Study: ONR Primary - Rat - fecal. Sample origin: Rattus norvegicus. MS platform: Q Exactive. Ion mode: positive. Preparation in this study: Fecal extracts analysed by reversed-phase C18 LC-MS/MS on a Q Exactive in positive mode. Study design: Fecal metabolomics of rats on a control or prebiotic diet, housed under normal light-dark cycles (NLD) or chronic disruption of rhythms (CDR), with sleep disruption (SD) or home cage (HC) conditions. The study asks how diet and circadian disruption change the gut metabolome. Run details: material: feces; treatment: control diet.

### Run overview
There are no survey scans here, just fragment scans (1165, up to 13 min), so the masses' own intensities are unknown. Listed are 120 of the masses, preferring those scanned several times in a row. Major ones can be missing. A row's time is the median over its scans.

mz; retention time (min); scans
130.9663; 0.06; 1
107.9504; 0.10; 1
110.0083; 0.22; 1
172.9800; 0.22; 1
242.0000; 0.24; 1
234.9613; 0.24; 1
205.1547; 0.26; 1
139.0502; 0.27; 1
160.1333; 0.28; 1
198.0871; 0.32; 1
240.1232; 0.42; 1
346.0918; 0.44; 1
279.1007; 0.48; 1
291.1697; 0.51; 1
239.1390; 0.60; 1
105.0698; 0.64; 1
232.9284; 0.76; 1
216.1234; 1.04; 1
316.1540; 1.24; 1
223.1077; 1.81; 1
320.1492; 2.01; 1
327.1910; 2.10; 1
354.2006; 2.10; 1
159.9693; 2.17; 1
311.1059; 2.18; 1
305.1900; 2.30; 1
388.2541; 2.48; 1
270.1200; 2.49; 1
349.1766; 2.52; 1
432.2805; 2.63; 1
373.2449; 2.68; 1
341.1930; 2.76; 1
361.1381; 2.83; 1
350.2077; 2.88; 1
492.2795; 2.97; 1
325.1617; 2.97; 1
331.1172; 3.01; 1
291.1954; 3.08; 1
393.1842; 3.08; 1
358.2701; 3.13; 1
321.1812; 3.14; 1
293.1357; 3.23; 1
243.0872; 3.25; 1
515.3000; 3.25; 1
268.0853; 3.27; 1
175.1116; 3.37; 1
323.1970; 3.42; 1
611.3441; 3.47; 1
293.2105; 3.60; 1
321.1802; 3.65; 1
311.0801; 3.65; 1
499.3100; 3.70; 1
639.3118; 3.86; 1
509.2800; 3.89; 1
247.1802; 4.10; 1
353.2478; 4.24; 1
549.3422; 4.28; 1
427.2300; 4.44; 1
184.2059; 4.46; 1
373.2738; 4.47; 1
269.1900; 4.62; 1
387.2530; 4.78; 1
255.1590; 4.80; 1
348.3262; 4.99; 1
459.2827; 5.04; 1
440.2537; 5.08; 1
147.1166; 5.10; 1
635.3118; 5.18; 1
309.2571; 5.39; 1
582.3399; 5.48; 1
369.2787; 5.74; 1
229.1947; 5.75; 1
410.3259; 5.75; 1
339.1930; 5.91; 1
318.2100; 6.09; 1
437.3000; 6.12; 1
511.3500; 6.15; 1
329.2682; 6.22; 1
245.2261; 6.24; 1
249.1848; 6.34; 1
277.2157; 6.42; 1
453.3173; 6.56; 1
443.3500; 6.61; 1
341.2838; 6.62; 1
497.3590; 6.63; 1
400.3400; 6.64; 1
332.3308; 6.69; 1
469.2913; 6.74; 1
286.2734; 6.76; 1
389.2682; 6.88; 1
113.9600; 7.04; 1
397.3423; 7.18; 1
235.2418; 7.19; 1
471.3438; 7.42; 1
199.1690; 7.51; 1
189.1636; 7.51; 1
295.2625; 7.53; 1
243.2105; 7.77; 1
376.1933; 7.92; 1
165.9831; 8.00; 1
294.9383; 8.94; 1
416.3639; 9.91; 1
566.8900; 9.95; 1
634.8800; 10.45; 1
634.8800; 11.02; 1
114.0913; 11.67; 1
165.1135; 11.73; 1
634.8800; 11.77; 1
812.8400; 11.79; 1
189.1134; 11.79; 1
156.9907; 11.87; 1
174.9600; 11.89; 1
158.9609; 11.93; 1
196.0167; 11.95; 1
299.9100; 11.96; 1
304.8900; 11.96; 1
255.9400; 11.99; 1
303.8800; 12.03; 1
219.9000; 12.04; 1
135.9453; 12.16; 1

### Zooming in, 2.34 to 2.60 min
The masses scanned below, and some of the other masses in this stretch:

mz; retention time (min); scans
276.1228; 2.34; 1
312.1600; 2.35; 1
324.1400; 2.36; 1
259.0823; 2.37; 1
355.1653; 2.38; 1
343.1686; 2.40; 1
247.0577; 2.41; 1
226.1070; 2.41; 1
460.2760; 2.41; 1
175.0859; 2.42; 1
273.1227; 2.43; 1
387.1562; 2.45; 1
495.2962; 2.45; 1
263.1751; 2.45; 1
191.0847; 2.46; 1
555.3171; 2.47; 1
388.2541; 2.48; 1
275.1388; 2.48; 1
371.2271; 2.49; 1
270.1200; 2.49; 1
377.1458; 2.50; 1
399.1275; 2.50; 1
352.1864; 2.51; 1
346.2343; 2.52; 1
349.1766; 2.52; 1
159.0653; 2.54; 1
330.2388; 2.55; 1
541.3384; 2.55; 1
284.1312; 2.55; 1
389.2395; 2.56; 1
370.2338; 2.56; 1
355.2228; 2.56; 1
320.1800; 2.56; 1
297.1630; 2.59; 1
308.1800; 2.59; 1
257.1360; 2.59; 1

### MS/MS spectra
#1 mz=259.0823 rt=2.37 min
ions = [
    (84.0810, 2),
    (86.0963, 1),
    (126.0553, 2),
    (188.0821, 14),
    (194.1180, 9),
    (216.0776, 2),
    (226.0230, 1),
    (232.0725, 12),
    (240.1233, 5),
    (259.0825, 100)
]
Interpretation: Mass differences fit HCN to 232.0725, HNCO to 216.0776. Likely formula C12H10N4O3 ([M+H]+, ion C12H11N4O3+). (p = 0.91). Likely class: Pteridines and derivatives. A better scan would help confirm this.
Ranked candidates for C12H10N4O3 [M+H]+: 8-methoxy-7-methyl-1H-benzo[g]pteridine-2,4-dione, COc1cc2nc3[nH]c(=O)[nH]c(=O)c3nc2cc1C 9% | 11-hydroxylumichrome, Cc1cc2nc3[nH]c(=O)[nH]c(=O)c3nc2cc1CO 6% | none of these 85%

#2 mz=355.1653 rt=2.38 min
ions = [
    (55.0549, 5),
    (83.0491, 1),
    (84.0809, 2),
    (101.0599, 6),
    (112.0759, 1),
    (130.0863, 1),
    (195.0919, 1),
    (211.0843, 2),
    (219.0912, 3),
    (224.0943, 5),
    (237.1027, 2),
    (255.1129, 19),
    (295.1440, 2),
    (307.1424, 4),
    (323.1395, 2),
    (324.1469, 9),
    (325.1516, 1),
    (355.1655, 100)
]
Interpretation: Mass differences fit CH4O to 323.1395. Tentative composition C20H23N2O4+. Another ion of the same compound would help confirm this. (p = 0.57)

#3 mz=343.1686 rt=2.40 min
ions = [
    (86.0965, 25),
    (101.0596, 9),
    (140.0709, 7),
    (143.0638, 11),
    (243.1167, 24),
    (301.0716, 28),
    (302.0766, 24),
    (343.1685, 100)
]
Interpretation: Tentative composition C16H27N2O4S+. A better scan would help confirm this. (p = 0.70)

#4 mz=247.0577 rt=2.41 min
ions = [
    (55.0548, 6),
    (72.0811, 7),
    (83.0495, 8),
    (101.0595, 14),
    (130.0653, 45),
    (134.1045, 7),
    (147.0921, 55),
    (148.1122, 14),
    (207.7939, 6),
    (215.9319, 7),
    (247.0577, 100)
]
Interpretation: Composition C11H12NaO5+; not identified further. Another ion of the same compound would help confirm this.

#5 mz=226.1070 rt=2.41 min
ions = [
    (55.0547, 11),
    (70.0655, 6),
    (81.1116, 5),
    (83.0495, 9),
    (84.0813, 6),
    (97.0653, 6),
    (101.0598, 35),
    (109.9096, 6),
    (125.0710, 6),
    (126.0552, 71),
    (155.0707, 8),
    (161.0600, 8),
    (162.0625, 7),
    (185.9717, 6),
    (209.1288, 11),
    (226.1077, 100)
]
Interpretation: Peaks explained: 126.0552 C6H8NO2+, 101.0598 C5H9O2+, 83.0495 C5H7O+, 55.0547 C4H7+. Likely formula C11H15NO4 ([M+H]+, ion C11H16NO4+). (p = 0.87).
Ranked candidates for C11H15NO4 [M+H]+: 5-(3-hydroxy-2-methyl-4-oxo-1-pyridinyl)pentanoic acid, Cc1c(O)c(=O)ccn1CCCCC(=O)O 16% | Cc1cc(O)cc(=O)n1CCCCC(=O)O (in silico) 6% | none of these 78%

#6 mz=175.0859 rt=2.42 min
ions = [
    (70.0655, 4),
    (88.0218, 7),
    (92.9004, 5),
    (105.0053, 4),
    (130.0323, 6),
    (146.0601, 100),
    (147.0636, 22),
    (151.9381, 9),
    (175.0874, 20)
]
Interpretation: Likely formula C10H10N2O ([M+H]+, ion C10H11N2O+). A better scan would help confirm this. (p = 0.81).
Ranked candidates for C10H10N2O [M+H]+: spiro[1H-indole-3,3'-azetidine]-2-one, O=C1Nc2ccccc2C12CNC2 12% | O=C1Nc2ccccc2C12CCN2 (in silico) 12% | none of these 76%

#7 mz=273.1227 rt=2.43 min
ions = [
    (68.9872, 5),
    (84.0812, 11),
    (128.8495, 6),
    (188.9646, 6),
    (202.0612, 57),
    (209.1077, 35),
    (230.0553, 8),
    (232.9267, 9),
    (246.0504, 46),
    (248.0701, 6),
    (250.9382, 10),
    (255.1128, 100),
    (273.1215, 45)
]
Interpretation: Mass differences fit H2O to 255.1128, CH2O2 + H2O to 209.1077. Composition C15H17N2O3+; not identified further. A better scan would help confirm this. (p = 0.93)

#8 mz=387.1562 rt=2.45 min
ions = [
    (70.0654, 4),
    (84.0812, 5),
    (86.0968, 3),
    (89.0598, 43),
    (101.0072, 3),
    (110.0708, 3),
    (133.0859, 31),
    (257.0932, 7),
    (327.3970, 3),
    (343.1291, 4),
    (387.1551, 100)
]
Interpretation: Fragments with one fitting formula: 133.0859 C6H13O3+, 110.0708 C5H8N3+, 89.0598 C4H9O2+, 84.0812 C5H10N+, 70.0654 C4H8N+. Often a marker: 133.0859 (polyethylene glycol unit), 89.0598 (polyethylene glycol unit); isomers are possible. No formula scored well. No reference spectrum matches.

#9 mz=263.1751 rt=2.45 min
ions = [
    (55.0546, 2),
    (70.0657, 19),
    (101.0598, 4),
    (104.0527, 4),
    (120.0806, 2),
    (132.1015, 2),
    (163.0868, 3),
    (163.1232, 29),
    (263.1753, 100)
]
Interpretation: Assigned ions: 163.1232 C10H15N2+, 163.0868 C9H11N2O+, 132.1015 C6H14NO2+, 120.0806 C8H10N+, 101.0598 C5H9O2+, 70.0657 C4H8N+. Composition C15H23N2O2+; not identified further. (p = 0.96).
Ranked candidates: CN1CCCC1c1ccc[n+](CCCCC(=O)O)c1 as [M]+ (in silico) 10% | 5-hydroxy-1-(4-phenylpiperazin-1-yl)pentan-1-one, O=C(CCCCO)N1CCN(c2ccccc2)CC1 as [M+H]+ 5% | O=C(CCCCO)N1CCCCC1c1cccnc1 as [M+H]+ (in silico) 3% | none of these 82%

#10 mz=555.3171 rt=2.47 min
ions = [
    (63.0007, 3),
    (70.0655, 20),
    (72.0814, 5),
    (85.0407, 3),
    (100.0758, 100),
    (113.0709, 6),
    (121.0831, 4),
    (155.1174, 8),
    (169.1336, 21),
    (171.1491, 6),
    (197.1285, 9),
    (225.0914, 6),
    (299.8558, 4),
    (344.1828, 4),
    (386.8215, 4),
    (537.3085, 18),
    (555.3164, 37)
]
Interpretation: Mass differences fit H2O to 537.3085. Assigned ions: 169.1336 C9H17N2O+, 100.0758 C5H10NO+. Tentative composition C30H43N4O6+. (p = 0.70)

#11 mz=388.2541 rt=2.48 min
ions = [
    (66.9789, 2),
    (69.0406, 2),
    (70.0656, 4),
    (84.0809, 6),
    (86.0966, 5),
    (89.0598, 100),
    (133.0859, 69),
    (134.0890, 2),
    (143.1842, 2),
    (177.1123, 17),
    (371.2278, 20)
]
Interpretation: Mass differences fit NH3 to 371.2278. Peaks explained: 371.2278 C16H35O9+, 133.0859 C6H13O3+, 89.0598 C4H9O2+. Likely Octaethylene glycol, OCCOCCOCCOCCOCCOCCOCCOCCO (C16H34O9, [M+NH4]+). (p = 0.90). Likely class: Organooxygen compounds.
Ranked candidates for C16H34O9 [M+NH4]+: Octaethylene glycol, OCCOCCOCCOCCOCCOCCOCCOCCO 90% | none of these 10%

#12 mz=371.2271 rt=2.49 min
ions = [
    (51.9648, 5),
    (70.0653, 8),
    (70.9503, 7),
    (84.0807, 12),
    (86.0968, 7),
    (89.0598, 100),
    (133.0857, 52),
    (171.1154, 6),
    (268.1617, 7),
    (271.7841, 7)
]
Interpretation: Elutes with scan 11, and together they fit one molecule, C16H34O9, as [M+NH4]+ there and [M+H]+ here. Without that clue: Fragments with one fitting formula: 133.0857 C6H13O3+, 89.0598 C4H9O2+, 86.0968 C5H12N+, 84.0807 C5H10N+, 70.0653 C4H8N+. Often a marker: 133.0857 (polyethylene glycol unit), 89.0598 (polyethylene glycol unit); isomers are possible. No formula scored well. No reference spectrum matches.

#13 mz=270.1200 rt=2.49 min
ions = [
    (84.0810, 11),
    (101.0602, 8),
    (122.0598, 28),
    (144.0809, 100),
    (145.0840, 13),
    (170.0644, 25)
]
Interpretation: Fragments with one fitting formula: 144.0809 C10H10N+, 122.0598 C7H8NO+, 101.0602 C5H9O2+, 84.0810 C5H10N+. No formula scored well. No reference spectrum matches.

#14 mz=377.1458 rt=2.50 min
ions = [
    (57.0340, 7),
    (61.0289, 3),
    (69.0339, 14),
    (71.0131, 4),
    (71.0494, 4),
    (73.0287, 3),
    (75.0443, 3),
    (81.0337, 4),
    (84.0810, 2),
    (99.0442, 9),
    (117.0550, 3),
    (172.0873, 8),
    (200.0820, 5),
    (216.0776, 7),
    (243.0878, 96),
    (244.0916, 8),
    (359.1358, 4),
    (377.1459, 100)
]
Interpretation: Assigned product ions: 243.0878 C12H11N4O2+, 172.0873 C10H10N3+, 99.0442 C5H7O2+, 69.0339 C4H5O+. [M+H]+ of Riboflavin (C17H20N4O6); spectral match. c1(C)cc2c(cc1C)nc1c(O)nc(=O)nc-1n2CC(O)C(O)C(O)CO

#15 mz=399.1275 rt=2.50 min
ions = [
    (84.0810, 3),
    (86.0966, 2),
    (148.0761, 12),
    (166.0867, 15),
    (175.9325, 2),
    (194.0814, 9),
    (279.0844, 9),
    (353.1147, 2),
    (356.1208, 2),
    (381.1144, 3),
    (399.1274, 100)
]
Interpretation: Elutes with scan 14, and together they fit one molecule, C17H20N4O6, as [M+H]+ there and [M+Na]+ here. Assigned product ions: 194.0814 C10H12NO3+, 166.0867 C9H12NO2+, 148.0761 C9H10NO+. Likely Riboflavin, Cc1cc2nc3c(=O)[nH]c(=O)nc-3n(CC(O)C(O)C(O)CO)c2cc1C (C17H20N4O6, [M+Na]+). (p = 0.85).
Ranked candidates for C17H20N4O6 [M+Na]+: Riboflavin, Cc1cc2nc3c(=O)[nH]c(=O)nc-3n(CC(O)C(O)C(O)CO)c2cc1C 85% | none of these 15%

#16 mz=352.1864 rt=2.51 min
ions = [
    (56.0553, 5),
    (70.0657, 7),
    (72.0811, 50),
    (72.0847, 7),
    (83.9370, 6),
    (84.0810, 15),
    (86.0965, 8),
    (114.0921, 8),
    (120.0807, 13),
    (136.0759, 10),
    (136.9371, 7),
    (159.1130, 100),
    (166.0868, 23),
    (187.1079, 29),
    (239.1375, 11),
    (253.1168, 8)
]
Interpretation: Assigned product ions: 159.1130 C7H15N2O2+, 72.0811 C4H10N+. [M+H]+ of C17H25N3O5; a weak lead is Val-Ser-Phe, CC(C)C(N)C(=O)NC(CO)C(=O)NC(Cc1ccccc1)C(=O)O or something close to it. (p = 0.67) Likely class: Polypeptides.

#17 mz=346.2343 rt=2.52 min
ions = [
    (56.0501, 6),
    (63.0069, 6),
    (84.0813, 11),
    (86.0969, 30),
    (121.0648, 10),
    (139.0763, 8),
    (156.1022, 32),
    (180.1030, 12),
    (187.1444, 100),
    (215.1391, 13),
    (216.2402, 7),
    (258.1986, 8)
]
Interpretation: Likely formula C16H31N3O5 ([M+H]+, ion C16H32N3O5+). A better scan would help confirm this. (p = 0.71).
Ranked candidates for C16H31N3O5 [M+H]+: Thr-Ile-Leu, CCC(C)C(NC(=O)C(N)C(C)O)C(=O)NC(CC(C)C)C(=O)O 5% | Thr-Ile-Ile, CCC(C)C(NC(=O)C(NC(=O)C(N)C(C)O)C(C)CC)C(=O)O 3% | Thr-Leu-Leu, CC(C)CC(NC(=O)C(CC(C)C)NC(=O)C(N)C(C)O)C(=O)O 3% | Thr-Leu-Ile, CCC(C)C(NC(=O)C(CC(C)C)NC(=O)C(N)C(C)O)C(=O)O 3% | none of these 86%

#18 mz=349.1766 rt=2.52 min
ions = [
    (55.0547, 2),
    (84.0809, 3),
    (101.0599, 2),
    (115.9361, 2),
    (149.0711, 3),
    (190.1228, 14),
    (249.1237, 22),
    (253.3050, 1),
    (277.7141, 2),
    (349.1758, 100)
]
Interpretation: Fragments with one fitting formula: 101.0599 C5H9O2+, 84.0809 C5H10N+, 55.0547 C4H7+. Tentative formulas, best first: C18H25N2O5+ 0.16. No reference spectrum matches.

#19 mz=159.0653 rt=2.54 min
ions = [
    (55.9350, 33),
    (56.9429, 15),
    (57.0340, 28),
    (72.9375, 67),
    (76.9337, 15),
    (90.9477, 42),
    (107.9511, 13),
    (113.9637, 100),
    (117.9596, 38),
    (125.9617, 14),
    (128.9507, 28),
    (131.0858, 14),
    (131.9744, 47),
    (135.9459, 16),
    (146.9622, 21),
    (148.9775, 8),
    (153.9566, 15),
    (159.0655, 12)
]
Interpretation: Tentative composition C7H11O4+. A better scan would help confirm this. Some main peaks are unassigned, so the spectrum may be mixed.

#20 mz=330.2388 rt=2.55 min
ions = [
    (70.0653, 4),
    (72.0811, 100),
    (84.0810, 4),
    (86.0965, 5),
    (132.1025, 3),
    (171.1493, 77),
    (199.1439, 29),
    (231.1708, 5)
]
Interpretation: Assigned product ions: 171.1493 C9H19N2O+, 72.0811 C4H10N+. Likely formula C16H31N3O4 ([M+H]+, ion C16H32N3O4+). (p = 0.99).
Ranked candidates for C16H31N3O4 [M+H]+: Val-Val-Leu, CC(C)CC(NC(=O)C(NC(=O)C(N)C(C)C)C(C)C)C(=O)O 29% | Val-Val-Ile, CCC(C)C(NC(=O)C(NC(=O)C(N)C(C)C)C(C)C)C(=O)O 18% | none of these 53%

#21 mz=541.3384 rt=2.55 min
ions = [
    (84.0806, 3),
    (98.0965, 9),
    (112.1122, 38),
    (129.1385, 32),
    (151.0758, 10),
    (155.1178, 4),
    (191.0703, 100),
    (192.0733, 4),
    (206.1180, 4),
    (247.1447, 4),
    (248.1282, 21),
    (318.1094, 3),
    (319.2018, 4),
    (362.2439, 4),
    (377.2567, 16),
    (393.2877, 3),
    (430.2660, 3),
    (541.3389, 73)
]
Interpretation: Peaks explained: 191.0703 C11H11O3+, 129.1385 C7H17N2+, 112.1122 C7H14N+. Likely formula C30H44N4O5 ([M+H]+, ion C30H45N4O5+). (p = 0.90)

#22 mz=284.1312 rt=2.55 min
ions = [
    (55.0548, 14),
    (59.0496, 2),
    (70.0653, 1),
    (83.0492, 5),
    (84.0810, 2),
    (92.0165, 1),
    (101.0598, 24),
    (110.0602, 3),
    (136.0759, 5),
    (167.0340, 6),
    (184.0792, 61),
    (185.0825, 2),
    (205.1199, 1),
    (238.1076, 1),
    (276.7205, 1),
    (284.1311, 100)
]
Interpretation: Tentative formulas, best first: C14H22NO3S+ 0.83. If right, neutral C14H21NO3S, [M+H]+. If C14H22NO3S+: assigned product ions: 184.0792 C9H14NOS+, 101.0598 C5H9O2+, 55.0548 C4H7+. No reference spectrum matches.

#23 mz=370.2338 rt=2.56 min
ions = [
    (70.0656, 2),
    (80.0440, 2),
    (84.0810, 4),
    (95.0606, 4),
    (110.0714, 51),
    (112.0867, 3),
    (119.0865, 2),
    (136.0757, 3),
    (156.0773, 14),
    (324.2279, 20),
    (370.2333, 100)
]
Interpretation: Fragment formulas: 324.2279 C17H30N3O3+, 156.0773 C6H10N3O2+, 110.0714 C5H8N3+, 95.0606 C5H7N2+. Tentative composition C18H32N3O5+. (p = 0.84) Likely class: Carboxylic acids and derivatives.

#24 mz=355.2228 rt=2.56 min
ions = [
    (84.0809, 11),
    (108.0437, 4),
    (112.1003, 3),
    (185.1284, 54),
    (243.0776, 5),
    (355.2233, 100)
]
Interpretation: Likely formula C18H30N2O5 ([M+H]+, ion C18H31N2O5+). A better scan would help confirm this. (p = 0.72)

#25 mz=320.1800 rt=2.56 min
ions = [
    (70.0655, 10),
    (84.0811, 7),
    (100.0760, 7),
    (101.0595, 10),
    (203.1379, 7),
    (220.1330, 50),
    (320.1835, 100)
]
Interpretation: Fragments with one fitting formula: 101.0595 C5H9O2+, 100.0760 C5H10NO+, 84.0811 C5H10N+, 70.0655 C4H8N+. Often a marker: 84.0811 (lysine or pipecolate immonium), 70.0655 (proline immonium); isomers are possible. No formula scored well. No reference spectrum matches.

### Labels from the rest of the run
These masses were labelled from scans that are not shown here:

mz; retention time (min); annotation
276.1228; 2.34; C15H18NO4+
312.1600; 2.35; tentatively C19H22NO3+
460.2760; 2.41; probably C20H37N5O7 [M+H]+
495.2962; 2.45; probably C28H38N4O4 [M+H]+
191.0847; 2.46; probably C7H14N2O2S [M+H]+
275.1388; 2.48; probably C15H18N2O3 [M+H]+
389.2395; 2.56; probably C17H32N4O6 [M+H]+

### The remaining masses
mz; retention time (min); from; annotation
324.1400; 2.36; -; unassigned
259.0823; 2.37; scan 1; probably C12H10N4O3 [M+H]+
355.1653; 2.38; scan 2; tentatively C20H23N2O4+
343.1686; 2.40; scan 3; tentatively C16H27N2O4S+
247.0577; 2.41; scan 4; probably C11H12NaO5+
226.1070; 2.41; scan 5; probably C11H15NO4 [M+H]+
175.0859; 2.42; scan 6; probably C10H10N2O [M+H]+
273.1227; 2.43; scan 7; probably C15H17N2O3+
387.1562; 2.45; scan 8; unassigned
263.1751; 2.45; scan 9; C15H23N2O2+
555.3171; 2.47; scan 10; tentatively C30H43N4O6+
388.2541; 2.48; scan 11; likely Octaethylene glycol, C16H34O9 [M+NH4]+, usually a lab contaminant
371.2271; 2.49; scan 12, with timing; probably [M+H]+ of the molecule that gives 388.2541 (likely Octaethylene glycol), usually a lab contaminant
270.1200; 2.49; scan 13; unassigned
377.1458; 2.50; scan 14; putatively Riboflavin, C17H20N4O6 [M+H]+
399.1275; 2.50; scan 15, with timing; probably [M+Na]+ of the molecule that gives 377.1458 (putatively Riboflavin)
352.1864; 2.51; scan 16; tentatively Val-Ser-Phe or an isomer, C17H25N3O5 [M+H]+
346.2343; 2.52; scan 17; probably C16H31N3O5 [M+H]+
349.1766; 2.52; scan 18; unassigned
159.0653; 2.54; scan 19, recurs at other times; tentatively C7H11O4+ (the spectrum may be mixed) (perhaps background, or a peak's tail)
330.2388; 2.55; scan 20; probably C16H31N3O4 [M+H]+
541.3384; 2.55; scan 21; probably C30H44N4O5 [M+H]+
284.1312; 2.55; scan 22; unassigned
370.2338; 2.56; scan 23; tentatively C18H32N3O5+
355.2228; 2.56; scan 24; probably C18H30N2O5 [M+H]+
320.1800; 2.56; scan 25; unassigned
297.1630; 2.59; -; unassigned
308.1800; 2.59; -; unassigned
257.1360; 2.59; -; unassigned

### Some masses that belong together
- At 2.48 min, 2 masses probably come from one molecule, likely Octaethylene glycol (C16H34O9), usually a lab contaminant: 388.2541 [M+NH4]+ and 371.2271 [M+H]+.
- At 2.50 min, 2 masses probably come from one molecule, putatively Riboflavin (C17H20N4O6): 377.1458 [M+H]+ and 399.1275 [M+Na]+.